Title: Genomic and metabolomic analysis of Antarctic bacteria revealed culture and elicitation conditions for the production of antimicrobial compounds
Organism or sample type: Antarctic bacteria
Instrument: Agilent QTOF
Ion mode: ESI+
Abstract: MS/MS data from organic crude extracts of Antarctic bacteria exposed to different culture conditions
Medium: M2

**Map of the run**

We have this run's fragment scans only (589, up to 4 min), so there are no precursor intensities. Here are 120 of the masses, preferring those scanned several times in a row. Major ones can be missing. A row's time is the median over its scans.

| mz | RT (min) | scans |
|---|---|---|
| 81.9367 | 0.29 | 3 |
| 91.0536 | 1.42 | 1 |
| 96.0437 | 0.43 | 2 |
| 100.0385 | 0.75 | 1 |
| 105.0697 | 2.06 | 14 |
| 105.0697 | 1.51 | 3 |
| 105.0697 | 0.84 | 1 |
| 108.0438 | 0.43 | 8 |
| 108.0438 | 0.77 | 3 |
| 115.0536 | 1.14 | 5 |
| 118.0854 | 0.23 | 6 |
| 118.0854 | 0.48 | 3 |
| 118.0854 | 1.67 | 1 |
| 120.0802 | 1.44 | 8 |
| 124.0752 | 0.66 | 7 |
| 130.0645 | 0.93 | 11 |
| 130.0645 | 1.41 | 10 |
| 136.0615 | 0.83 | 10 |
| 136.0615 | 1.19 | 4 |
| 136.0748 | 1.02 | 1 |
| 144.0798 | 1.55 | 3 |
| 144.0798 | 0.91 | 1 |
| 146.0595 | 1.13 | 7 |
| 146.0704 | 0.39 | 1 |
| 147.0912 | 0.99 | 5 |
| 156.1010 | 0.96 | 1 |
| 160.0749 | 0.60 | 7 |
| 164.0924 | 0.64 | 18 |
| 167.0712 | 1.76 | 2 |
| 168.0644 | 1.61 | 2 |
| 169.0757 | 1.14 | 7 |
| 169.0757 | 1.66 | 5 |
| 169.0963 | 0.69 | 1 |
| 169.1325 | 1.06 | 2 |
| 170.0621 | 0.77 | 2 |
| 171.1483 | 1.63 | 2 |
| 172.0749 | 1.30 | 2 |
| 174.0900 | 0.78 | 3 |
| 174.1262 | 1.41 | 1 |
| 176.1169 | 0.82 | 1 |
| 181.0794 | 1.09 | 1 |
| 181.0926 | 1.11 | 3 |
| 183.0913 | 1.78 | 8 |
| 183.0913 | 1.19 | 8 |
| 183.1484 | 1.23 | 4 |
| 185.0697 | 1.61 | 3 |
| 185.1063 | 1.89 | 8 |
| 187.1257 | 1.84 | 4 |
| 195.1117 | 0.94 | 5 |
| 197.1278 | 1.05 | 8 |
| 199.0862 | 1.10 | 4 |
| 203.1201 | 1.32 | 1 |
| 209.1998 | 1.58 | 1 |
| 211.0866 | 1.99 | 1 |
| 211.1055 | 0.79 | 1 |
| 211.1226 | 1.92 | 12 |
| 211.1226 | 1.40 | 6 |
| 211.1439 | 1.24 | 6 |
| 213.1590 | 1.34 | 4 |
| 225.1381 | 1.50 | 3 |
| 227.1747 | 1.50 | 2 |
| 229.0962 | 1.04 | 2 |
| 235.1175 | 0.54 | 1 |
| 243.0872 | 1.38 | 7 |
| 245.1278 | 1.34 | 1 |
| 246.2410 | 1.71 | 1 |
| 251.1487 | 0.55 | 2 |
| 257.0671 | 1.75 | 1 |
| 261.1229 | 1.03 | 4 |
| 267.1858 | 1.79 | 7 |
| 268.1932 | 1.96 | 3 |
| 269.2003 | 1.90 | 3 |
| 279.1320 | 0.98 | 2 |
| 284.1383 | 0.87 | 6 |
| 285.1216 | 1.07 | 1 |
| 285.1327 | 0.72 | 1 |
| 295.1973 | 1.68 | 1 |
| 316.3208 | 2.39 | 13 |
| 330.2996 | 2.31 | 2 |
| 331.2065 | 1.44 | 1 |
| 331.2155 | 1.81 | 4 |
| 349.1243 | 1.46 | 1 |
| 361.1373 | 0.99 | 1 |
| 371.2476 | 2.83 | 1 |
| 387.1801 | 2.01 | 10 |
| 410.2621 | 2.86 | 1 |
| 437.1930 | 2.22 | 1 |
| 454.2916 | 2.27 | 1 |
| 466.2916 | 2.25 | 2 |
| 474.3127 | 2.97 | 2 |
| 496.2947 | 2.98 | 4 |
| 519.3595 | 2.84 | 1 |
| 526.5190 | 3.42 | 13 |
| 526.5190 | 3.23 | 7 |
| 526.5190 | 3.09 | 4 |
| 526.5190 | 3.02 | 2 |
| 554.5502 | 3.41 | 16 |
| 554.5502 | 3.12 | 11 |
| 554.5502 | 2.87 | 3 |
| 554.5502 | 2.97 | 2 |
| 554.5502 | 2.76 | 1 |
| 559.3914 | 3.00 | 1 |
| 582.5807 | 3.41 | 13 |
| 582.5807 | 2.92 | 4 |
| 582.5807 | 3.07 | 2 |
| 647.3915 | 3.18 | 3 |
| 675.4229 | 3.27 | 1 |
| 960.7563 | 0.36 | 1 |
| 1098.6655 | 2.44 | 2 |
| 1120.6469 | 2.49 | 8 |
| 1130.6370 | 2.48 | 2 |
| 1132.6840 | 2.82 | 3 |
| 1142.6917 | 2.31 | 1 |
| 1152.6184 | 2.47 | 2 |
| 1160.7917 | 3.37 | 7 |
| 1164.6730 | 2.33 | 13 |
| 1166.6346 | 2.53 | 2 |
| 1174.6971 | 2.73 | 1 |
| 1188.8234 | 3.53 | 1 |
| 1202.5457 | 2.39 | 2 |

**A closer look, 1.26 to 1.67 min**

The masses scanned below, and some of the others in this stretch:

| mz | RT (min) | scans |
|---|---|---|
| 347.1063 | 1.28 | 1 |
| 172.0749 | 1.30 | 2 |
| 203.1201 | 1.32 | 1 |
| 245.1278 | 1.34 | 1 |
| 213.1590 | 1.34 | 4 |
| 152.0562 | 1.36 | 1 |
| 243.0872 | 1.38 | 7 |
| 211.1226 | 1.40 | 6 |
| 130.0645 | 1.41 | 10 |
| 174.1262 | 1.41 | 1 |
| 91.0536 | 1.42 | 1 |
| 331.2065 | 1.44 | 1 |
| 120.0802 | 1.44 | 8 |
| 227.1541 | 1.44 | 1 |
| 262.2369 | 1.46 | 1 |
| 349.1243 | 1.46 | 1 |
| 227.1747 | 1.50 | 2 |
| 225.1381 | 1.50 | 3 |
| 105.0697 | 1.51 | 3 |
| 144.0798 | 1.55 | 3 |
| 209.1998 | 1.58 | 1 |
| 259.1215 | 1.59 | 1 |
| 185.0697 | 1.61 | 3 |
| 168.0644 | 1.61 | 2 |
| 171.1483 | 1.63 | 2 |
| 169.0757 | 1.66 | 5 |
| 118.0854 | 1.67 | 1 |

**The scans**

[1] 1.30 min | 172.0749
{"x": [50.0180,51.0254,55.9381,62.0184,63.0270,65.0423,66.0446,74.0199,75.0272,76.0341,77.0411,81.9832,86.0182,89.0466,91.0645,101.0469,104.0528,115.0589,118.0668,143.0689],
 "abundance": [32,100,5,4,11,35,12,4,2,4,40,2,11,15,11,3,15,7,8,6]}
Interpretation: Ion formula C11H10NO+; adduct and structure open. This scan alone may not settle the call. Some main peaks are unassigned, so the spectrum may be mixed.

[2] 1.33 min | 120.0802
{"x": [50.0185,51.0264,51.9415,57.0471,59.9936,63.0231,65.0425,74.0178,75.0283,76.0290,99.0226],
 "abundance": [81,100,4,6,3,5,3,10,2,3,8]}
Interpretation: Ion formula C8H10N+; adduct and structure open. This scan alone may not settle the call. Some main peaks are unassigned, so the spectrum may be mixed.

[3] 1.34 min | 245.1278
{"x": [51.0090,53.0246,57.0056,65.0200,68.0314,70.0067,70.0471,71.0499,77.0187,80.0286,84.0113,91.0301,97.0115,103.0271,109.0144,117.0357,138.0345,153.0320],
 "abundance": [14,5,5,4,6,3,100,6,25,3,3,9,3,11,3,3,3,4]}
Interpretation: Ion formula probably C14H17N2O2+. This scan alone may not settle the call. Some main peaks are unassigned, so the spectrum may be mixed.

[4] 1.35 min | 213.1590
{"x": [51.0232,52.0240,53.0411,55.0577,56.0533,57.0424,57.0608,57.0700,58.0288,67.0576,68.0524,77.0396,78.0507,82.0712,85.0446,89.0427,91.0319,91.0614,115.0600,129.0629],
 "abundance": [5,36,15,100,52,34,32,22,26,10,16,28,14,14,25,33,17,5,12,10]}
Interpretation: Ion formula C11H21N2O2+; adduct and structure open. This scan alone may not settle the call. Some main peaks are unassigned, so the spectrum may be mixed.

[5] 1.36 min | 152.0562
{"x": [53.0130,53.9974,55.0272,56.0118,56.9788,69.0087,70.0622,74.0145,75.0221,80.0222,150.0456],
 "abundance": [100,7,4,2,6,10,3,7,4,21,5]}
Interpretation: Ion formula C5H6N5O+; adduct and structure open. This scan alone may not settle the call.

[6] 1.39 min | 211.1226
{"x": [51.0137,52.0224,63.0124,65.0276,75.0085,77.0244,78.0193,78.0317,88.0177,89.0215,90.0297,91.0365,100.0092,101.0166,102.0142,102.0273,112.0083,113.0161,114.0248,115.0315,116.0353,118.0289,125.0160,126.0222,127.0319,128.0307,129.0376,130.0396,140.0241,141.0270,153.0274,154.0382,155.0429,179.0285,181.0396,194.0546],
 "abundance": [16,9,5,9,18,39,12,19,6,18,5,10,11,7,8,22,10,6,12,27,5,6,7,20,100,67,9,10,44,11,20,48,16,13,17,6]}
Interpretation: Ion formula probably C14H15N2+. This scan alone may not settle the call. Some main peaks are unassigned, so the spectrum may be mixed.

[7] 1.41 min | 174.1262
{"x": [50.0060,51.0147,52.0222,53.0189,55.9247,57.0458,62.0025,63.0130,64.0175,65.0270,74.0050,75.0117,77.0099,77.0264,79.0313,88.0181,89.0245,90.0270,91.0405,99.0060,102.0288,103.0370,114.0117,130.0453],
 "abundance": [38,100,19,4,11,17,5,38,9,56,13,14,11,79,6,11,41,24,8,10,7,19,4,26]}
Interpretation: Ion formula probably C12H16N+. Some main peaks are unassigned, so the spectrum may be mixed.

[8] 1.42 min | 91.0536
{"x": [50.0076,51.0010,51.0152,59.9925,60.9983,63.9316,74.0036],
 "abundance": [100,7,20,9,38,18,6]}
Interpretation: Ion formula probably C7H7+. This scan alone may not settle the call. Some main peaks are unassigned, so the spectrum may be mixed.

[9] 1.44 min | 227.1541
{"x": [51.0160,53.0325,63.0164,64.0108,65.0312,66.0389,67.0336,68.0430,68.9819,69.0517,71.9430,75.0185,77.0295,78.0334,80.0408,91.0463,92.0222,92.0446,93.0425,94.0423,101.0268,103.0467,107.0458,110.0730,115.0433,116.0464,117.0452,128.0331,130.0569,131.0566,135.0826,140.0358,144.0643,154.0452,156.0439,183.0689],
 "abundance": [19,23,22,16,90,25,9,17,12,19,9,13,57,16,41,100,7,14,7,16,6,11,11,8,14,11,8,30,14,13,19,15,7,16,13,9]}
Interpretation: Ion formula probably C15H19N2+. This scan alone may not settle the call. Some main peaks are unassigned, so the spectrum may be mixed.

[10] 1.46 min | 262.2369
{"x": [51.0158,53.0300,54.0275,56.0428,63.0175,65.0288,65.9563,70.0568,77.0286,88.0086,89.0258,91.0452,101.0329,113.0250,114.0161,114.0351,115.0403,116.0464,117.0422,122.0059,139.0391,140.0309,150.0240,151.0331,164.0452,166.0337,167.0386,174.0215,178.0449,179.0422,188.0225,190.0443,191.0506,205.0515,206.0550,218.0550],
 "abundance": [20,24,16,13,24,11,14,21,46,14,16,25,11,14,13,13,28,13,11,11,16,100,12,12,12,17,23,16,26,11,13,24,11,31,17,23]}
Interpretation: Ion formula probably C14H32NO3+. This scan alone may not settle the call. Some main peaks are unassigned, so the spectrum may be mixed.

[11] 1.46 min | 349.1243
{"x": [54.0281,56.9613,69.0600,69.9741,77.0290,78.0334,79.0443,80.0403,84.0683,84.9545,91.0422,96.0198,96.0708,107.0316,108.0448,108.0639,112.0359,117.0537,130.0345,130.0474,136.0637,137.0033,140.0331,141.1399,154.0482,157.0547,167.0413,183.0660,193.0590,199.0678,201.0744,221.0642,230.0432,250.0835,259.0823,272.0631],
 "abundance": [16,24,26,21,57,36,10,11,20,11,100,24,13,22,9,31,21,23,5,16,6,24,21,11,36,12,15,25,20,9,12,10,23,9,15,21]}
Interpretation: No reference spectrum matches. Formula: undetermined. Low-mass fragments fit 117.0537 C5H9O3+, 108.0639 C3H10NO3+.

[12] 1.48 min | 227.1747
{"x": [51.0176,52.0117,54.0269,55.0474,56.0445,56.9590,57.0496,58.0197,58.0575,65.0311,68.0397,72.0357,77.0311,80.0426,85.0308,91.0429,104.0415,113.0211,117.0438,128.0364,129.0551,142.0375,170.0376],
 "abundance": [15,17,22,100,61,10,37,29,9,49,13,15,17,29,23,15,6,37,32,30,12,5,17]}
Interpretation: Ion formula probably C12H23N2O2+. This scan alone may not settle the call. Some main peaks are unassigned, so the spectrum may be mixed.

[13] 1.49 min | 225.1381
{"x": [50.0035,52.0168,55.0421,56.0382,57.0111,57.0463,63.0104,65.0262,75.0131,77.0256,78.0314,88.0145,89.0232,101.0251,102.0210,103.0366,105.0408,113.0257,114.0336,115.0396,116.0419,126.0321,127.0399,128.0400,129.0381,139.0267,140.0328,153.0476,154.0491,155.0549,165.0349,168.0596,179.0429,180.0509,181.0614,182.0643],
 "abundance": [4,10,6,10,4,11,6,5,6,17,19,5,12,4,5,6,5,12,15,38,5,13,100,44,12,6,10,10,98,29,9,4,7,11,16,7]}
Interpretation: Ion formula C15H17N2+; adduct and structure open. This scan alone may not settle the call. Some main peaks are unassigned, so the spectrum may be mixed.

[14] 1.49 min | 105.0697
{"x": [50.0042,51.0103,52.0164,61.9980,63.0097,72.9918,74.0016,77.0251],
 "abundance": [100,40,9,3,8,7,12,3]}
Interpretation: Ion formula probably C8H9+. This scan alone may not settle the call. Some main peaks are unassigned, so the spectrum may be mixed.

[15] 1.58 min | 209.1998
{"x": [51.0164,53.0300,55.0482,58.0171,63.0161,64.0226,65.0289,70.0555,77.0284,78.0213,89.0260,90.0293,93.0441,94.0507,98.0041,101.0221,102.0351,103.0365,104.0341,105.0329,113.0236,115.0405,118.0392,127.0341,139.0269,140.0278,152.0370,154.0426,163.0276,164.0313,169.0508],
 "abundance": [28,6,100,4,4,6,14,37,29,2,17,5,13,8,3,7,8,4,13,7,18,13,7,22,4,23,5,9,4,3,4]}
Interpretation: Ion formula probably C13H25N2+. This scan alone may not settle the call. Some main peaks are unassigned, so the spectrum may be mixed.

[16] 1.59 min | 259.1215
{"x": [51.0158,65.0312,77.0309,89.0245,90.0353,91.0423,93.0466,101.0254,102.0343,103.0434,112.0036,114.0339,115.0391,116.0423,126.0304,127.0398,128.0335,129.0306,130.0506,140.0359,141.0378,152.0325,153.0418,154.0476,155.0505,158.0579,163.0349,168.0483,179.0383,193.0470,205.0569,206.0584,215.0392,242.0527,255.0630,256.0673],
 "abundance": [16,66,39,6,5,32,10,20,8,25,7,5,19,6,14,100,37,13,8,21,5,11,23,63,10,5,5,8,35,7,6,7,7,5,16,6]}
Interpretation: Ion formula C18H15N2+; adduct and structure open. This scan alone may not settle the call. Some main peaks are unassigned, so the spectrum may be mixed.

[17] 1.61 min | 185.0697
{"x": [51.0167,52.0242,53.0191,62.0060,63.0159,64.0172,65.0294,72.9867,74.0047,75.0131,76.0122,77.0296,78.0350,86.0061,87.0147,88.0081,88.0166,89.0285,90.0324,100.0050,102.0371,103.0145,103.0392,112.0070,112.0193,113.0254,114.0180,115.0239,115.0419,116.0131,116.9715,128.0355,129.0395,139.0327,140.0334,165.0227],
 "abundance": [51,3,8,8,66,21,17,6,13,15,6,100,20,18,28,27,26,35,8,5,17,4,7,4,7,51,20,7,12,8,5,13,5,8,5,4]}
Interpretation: Ion formula C11H9N2O+; adduct and structure open. This scan alone may not settle the call. Some main peaks are unassigned, so the spectrum may be mixed.

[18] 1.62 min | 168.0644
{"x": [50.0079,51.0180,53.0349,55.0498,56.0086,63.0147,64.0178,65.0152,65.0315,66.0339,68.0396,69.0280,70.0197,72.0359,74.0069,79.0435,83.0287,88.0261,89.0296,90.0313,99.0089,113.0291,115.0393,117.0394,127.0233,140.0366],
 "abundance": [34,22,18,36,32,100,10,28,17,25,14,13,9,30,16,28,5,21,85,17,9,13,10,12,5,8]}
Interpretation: Ion formula probably C8H10NO3+. Some main peaks are unassigned, so the spectrum may be mixed.

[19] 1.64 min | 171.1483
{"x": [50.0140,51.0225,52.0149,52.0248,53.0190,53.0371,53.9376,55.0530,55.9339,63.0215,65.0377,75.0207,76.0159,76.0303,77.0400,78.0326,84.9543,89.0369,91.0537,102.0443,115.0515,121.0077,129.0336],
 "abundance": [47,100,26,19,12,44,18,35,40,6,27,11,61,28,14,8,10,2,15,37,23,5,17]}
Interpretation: C9H19N2O+; most likely C9H18N2O as [M+H]+. No structure assigned. This scan alone may not settle the call.

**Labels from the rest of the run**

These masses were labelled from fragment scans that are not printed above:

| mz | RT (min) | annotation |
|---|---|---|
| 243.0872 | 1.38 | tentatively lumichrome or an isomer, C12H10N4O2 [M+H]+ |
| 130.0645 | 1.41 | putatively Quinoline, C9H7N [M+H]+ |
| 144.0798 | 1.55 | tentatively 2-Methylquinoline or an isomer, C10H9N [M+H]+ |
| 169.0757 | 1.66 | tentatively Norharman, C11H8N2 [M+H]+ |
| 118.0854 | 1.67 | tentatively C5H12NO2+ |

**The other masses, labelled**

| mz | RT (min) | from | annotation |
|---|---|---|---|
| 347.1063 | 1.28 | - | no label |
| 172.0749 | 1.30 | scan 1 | probably C11H10NO+ (the spectrum may be mixed) |
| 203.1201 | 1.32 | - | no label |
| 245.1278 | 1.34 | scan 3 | tentatively C14H17N2O2+ (the spectrum may be mixed) |
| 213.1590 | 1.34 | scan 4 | probably C11H21N2O2+ (the spectrum may be mixed) |
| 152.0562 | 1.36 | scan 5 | probably C5H6N5O+ |
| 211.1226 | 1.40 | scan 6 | tentatively C14H15N2+ (the spectrum may be mixed) |
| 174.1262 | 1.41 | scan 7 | tentatively C12H16N+ (the spectrum may be mixed) |
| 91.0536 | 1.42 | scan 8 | tentatively C7H7+ (the spectrum may be mixed) |
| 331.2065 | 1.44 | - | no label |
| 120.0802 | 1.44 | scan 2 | probably C8H10N+ (the spectrum may be mixed) |
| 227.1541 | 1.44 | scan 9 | tentatively C15H19N2+ (the spectrum may be mixed) |
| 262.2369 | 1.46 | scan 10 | tentatively C14H32NO3+ (the spectrum may be mixed) |
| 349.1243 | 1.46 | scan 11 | no label |
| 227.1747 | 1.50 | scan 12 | tentatively C12H23N2O2+ (the spectrum may be mixed) |
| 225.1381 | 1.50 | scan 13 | probably C15H17N2+ (the spectrum may be mixed) |
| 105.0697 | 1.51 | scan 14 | tentatively C8H9+ (the spectrum may be mixed) |
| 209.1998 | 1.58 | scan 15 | tentatively C13H25N2+ (the spectrum may be mixed) |
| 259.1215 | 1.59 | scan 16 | probably C18H15N2+ (the spectrum may be mixed) |
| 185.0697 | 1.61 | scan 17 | probably C11H9N2O+ (the spectrum may be mixed) |
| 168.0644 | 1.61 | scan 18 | tentatively C8H10NO3+ (the spectrum may be mixed) |
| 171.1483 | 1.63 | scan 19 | probably C9H18N2O [M+H]+ |